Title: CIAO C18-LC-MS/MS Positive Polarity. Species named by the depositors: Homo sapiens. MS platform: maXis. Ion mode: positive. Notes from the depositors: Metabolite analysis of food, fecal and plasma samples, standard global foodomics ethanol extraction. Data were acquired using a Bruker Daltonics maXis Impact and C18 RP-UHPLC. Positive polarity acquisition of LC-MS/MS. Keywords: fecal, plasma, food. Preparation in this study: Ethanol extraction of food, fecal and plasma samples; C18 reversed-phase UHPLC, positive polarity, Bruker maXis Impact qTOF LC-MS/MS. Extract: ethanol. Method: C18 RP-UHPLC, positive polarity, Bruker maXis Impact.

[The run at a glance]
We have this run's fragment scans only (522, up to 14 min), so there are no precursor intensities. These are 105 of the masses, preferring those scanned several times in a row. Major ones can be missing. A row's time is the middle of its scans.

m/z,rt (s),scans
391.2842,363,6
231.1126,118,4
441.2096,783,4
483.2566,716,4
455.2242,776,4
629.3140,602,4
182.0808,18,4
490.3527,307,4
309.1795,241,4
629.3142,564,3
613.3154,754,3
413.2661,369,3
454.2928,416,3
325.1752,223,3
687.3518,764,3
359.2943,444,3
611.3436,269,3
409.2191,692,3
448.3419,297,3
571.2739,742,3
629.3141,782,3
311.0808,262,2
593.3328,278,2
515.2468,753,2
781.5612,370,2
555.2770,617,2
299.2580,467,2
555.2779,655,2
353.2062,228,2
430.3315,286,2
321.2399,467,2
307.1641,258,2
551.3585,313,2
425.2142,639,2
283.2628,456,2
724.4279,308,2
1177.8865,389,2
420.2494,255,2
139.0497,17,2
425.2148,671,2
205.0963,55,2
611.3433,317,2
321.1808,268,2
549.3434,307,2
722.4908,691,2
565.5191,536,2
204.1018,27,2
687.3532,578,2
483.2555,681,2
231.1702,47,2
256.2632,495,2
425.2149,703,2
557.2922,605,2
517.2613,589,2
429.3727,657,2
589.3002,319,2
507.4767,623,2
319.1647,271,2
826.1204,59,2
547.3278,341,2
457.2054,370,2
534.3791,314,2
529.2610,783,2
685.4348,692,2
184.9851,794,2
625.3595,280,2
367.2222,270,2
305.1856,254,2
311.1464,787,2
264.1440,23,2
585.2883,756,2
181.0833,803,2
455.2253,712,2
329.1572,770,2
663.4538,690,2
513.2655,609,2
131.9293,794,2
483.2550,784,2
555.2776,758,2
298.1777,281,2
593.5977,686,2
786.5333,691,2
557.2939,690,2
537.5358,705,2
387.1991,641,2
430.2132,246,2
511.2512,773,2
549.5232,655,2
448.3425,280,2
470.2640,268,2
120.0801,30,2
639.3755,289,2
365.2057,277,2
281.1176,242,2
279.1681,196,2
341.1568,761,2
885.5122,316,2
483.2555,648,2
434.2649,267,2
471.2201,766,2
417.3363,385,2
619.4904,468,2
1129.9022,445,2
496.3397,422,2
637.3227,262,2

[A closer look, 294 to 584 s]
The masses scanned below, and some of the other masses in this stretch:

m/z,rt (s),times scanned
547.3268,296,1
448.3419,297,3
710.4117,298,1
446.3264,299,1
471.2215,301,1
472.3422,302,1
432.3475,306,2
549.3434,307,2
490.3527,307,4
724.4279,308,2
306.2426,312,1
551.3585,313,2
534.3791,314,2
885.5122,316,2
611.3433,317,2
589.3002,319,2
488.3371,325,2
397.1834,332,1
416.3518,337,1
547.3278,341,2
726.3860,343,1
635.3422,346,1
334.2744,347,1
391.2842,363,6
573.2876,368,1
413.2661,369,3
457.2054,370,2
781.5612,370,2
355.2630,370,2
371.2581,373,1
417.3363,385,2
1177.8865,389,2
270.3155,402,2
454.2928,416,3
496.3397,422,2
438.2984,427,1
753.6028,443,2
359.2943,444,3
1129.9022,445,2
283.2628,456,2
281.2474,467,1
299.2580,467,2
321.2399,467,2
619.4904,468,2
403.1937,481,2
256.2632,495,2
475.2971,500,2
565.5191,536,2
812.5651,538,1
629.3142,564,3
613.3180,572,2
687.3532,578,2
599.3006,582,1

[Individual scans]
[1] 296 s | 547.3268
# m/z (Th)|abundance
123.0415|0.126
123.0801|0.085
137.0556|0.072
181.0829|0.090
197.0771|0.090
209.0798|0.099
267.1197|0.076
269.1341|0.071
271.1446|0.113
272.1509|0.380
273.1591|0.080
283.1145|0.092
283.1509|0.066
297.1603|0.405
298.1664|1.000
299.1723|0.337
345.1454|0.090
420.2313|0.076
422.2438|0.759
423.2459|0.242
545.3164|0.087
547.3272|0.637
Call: Tentative composition C32H43N4O4+. This scan alone may not settle the call. Estimated probability 0.73.
Peaks:
272.1509 = C16H20N2O2+•
273.1591 = C16H21N2O2+
298.1664 = C18H22N2O2+•
420.2313 = C30H30NO+
422.2438 = C27H34O4+•
547.3272 = C32H43N4O4+ (precursor)

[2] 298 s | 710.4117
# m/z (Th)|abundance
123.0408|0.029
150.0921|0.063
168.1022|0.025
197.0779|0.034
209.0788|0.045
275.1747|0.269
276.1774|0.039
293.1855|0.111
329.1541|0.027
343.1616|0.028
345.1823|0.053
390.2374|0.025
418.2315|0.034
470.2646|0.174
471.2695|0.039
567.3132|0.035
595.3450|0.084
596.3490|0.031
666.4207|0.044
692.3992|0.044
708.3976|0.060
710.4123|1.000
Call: Formula only (level 4): C36H52FN9O5, [M+H]+.
Peaks:
150.0921 = C6H13FNO2+
168.1022 = C6H15FNO3+
567.3132 = C29H41N7O5+•
595.3450 = C31H45N7O5+•
666.4207 = C35H53FN9O3+ (loss of CO2)
692.3992 = C36H51FN9O4+ (loss of H2O)
710.4123 = C36H53FN9O5+ (precursor)

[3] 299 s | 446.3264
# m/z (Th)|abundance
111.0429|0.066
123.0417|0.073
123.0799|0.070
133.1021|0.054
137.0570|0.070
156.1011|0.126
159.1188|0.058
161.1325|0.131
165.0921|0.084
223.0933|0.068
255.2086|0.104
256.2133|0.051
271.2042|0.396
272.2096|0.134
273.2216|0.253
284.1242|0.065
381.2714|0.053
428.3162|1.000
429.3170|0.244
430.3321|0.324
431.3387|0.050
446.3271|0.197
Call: Ion formula C27H44NO4+; adduct and structure open.

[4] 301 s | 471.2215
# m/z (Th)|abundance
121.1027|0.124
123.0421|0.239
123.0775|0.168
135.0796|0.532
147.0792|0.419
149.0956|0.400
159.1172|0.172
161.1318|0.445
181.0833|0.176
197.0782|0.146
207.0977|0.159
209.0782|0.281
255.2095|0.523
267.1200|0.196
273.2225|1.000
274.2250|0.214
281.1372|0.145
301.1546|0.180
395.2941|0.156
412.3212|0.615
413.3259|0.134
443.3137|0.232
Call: Tentative composition C22H32N4NaO6+. This spectrum alone may not be enough to confirm it. Estimated probability 0.67.
Peaks:
135.0796 = C9H11O+
147.0792 = C10H11O+
149.0956 = C10H13O+
161.1318 = C12H17+
207.0977 = C10H16NaO3+
255.2095 = C19H27+
281.1372 = C15H21O5+
301.1546 = C20H22NaO+

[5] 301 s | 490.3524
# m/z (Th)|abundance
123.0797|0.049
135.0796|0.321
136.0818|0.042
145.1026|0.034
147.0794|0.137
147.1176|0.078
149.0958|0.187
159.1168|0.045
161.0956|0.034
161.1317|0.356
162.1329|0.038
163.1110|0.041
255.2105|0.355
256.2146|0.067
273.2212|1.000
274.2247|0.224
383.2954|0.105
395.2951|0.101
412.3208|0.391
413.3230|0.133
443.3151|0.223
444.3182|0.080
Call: Ion formula C29H48NO5+; adduct and structure open.

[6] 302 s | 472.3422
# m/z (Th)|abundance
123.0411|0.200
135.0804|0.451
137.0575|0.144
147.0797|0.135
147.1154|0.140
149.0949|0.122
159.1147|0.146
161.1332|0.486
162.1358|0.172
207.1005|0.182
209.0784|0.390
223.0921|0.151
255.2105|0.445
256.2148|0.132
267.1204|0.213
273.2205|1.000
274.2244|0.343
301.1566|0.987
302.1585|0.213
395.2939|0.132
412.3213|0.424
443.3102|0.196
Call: Tentative composition C29H46NO4+.

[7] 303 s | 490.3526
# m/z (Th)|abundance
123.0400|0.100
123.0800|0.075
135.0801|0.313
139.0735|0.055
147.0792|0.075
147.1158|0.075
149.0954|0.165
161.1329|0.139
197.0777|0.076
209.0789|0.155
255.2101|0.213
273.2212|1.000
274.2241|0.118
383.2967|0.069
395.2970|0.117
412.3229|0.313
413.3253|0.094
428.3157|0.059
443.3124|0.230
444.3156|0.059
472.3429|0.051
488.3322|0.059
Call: Ion formula C29H48NO5+; adduct and structure open.

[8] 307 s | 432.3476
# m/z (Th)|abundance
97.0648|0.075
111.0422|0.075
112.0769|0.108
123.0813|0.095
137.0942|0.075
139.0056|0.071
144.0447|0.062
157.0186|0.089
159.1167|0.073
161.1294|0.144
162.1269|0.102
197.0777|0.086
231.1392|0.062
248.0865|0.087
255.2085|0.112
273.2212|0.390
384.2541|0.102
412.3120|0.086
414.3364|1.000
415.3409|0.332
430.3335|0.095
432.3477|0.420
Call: Ion formula C27H46NO3+; adduct and structure open.

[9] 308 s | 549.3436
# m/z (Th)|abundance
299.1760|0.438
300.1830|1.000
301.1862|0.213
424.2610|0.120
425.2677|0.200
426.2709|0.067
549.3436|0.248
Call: Ion C32H45N4O4+, likely [M+H]+ of C32H44N4O4; structure open. Estimated probability 0.88. Class: Tetrapyrroles and derivatives. This scan alone may not settle the call.
Peaks:
300.1830 = C18H24N2O2+•
424.2610 = C30H34NO+
425.2677 = C27H37O4+
549.3436 = C32H45N4O4+ (precursor)

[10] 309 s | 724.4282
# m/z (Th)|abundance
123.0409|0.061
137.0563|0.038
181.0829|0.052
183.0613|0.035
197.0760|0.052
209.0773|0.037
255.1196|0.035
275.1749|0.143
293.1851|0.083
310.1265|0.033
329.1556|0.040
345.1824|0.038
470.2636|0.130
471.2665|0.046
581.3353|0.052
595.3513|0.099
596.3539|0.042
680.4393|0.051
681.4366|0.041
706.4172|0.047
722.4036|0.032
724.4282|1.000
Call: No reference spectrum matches. Formula: undetermined.

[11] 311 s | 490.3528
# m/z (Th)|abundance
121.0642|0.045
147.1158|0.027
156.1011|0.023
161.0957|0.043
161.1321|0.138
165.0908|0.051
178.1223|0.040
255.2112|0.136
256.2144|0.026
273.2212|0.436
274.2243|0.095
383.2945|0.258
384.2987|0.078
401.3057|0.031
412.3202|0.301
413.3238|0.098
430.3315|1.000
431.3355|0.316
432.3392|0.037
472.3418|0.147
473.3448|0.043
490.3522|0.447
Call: Ion C29H48NO5+, likely [M+H]+ of C29H47NO5; structure open.

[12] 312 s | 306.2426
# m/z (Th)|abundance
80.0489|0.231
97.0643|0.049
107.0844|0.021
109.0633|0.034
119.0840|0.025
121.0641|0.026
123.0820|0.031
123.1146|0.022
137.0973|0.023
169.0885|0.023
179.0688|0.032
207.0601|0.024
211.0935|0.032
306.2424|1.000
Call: Ion formula C19H32NO2+; adduct and structure open. Estimated probability 0.95.
Peaks:
80.0489 = C5H6N+
97.0643 = C6H9O+
107.0844 = C8H11+
109.0633 = C7H9O+
119.0840 = C9H11+
121.0641 = C8H9O+
306.2424 = C19H32NO2+ (precursor)

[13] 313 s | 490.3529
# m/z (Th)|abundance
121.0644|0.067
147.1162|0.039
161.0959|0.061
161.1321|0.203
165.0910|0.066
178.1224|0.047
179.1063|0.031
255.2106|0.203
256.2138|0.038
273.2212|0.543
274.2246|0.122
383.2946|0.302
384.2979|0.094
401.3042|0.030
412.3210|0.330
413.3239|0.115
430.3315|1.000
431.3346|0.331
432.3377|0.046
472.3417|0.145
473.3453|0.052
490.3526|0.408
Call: Ion C29H48NO5+, likely [M+H]+ of C29H47NO5; structure open.

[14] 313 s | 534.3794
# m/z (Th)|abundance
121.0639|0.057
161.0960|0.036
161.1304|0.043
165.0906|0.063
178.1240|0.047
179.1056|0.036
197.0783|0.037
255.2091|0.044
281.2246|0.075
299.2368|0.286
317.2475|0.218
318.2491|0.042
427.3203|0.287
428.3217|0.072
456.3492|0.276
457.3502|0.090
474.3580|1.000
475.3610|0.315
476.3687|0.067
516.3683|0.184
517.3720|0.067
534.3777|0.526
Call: Tentative composition C31H52NO6+.

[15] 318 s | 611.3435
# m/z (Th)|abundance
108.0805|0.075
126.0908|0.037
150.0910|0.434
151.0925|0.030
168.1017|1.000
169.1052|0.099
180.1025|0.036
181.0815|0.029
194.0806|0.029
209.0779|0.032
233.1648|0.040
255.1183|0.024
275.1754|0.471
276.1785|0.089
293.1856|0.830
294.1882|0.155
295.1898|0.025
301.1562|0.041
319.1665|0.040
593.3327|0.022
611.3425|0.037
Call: Tentative composition C33H47N4O7+. Estimated probability 0.83. Class: Tetrapyrroles and derivatives. This scan alone may not settle the call.
Peaks:
108.0805 = C7H10N+
150.0910 = C9H12NO+
168.1017 = C9H14NO2+
293.1856 = C16H25N2O3+
611.3425 = C33H47N4O7+ (precursor)

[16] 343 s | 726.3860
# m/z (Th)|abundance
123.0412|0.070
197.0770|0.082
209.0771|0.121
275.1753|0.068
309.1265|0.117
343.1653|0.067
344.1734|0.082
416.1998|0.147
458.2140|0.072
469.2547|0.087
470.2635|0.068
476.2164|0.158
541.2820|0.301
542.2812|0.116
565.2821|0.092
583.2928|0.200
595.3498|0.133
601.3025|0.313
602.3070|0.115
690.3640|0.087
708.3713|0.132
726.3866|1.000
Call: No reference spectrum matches. Formula: undetermined. Precursor loses H2O to 708.3713, 2 H2O to 690.3640.

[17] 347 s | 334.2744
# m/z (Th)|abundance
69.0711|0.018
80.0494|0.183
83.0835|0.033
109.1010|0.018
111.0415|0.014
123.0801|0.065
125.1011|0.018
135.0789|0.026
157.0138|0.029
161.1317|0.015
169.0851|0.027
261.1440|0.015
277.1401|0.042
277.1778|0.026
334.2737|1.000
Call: Tentative composition C21H36NO2+. Estimated probability 0.79.
Peaks:
80.0494 = C5H6N+
109.1010 = C8H13+
135.0789 = C9H11O+
161.1317 = C12H17+
334.2737 = C21H36NO2+ (precursor)

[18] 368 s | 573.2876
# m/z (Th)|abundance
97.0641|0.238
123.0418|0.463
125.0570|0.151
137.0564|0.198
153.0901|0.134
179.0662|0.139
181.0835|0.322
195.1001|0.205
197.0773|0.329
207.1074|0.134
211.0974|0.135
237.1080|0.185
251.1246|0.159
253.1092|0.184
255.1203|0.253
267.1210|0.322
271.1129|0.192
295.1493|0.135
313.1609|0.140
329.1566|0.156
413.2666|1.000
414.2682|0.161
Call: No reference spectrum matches. Formula: undetermined. Low-mass fragments fit 97.0641 C6H9O+.

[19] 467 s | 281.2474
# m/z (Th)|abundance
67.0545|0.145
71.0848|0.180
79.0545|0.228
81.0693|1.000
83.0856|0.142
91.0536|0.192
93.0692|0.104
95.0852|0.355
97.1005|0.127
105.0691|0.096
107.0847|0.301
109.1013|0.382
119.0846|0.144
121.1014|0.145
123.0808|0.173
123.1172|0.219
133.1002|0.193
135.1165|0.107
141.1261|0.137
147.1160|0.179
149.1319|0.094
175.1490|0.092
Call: Tentatively the lipid FA 18:1;O (C18H34O3, [M+H-H2O]+). Estimated probability 0.57.
Peaks:
67.0545 = C5H7+
71.0848 = C5H11+
79.0545 = C6H7+
81.0693 = C6H9+
83.0856 = C6H11+
91.0536 = C7H7+
93.0692 = C7H9+
95.0852 = C7H11+
97.1005 = C7H13+
105.0691 = C8H9+
107.0847 = C8H11+
109.1013 = C8H13+
119.0846 = C9H11+
121.1014 = C9H13+
123.1172 = C9H15+
133.1002 = C10H13+
135.1165 = C10H15+
141.1261 = C9H17O+
147.1160 = C11H15+
149.1319 = C11H17+

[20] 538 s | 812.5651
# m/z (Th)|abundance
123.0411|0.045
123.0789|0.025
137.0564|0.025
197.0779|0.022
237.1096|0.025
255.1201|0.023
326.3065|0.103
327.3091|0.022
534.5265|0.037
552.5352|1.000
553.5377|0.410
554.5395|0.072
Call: Tentative composition C41H83NO12P+. Estimated probability 0.85.

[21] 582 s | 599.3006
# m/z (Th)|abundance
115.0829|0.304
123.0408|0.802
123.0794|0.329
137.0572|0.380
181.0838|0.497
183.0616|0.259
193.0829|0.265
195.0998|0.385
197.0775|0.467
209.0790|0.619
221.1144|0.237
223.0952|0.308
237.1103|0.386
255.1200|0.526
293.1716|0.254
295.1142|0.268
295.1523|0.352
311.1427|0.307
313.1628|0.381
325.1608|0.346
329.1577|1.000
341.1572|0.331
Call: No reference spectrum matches. Formula: undetermined.

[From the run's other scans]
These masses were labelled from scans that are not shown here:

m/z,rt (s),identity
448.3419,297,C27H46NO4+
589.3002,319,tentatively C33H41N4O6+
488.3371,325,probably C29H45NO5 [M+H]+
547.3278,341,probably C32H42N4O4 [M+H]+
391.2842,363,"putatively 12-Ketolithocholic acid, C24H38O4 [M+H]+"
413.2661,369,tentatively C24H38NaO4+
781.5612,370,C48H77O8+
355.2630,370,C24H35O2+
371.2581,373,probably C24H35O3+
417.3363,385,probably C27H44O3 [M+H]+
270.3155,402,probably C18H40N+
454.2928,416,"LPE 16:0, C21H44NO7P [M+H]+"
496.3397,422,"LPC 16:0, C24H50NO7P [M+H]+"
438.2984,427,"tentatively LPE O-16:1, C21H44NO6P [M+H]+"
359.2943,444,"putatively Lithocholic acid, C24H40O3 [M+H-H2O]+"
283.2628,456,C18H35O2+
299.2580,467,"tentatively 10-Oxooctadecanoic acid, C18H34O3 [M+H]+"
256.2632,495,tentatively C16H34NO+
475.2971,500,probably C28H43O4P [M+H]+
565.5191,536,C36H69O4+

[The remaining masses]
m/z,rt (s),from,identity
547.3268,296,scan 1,tentatively C32H43N4O4+
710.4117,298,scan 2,probably C36H52FN9O5 [M+H]+
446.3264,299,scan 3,probably C27H44NO4+
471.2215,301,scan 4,tentatively C22H32N4NaO6+
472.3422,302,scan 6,tentatively C29H46NO4+
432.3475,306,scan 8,probably C27H46NO3+
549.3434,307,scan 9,probably C32H44N4O4 [M+H]+
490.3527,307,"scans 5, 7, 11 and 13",probably C29H47NO5 [M+H]+
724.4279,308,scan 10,unknown
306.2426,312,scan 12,C19H32NO2+
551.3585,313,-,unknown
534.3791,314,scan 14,tentatively C31H52NO6+
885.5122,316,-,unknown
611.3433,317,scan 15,tentatively C33H47N4O7+
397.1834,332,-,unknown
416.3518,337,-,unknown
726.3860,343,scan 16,unknown
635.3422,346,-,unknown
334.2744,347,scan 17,tentatively C21H36NO2+
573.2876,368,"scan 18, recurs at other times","unknown (perhaps background, or a peak's tail)"
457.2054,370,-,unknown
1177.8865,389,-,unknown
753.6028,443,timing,probably [2M+H]+ of the molecule that gives 359.2943 (putatively Lithocholic acid)
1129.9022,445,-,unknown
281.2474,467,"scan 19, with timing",probably [M+H-H2O]+ of the molecule that gives 299.2580 (tentatively 10-Oxooctadecanoic acid)
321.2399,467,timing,probably [M+Na]+ of the molecule that gives 299.2580 (tentatively 10-Oxooctadecanoic acid)
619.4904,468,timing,probably [2M+Na]+ of the molecule that gives 299.2580 (tentatively 10-Oxooctadecanoic acid)
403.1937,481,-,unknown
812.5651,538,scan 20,tentatively C41H83NO12P+
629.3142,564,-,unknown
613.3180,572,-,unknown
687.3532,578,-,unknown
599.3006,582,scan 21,unknown

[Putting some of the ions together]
- At 444 s, 2 masses probably come from one molecule, putatively Lithocholic acid (C24H40O3): 359.2943 [M+H-H2O]+ and 753.6028 [2M+H]+.
- At 467 s, 4 masses probably come from one molecule, tentatively 10-Oxooctadecanoic acid (C18H34O3): 299.2580 [M+H]+, 321.2399 [M+Na]+, 281.2474 [M+H-H2O]+ and 619.4904 [2M+Na]+.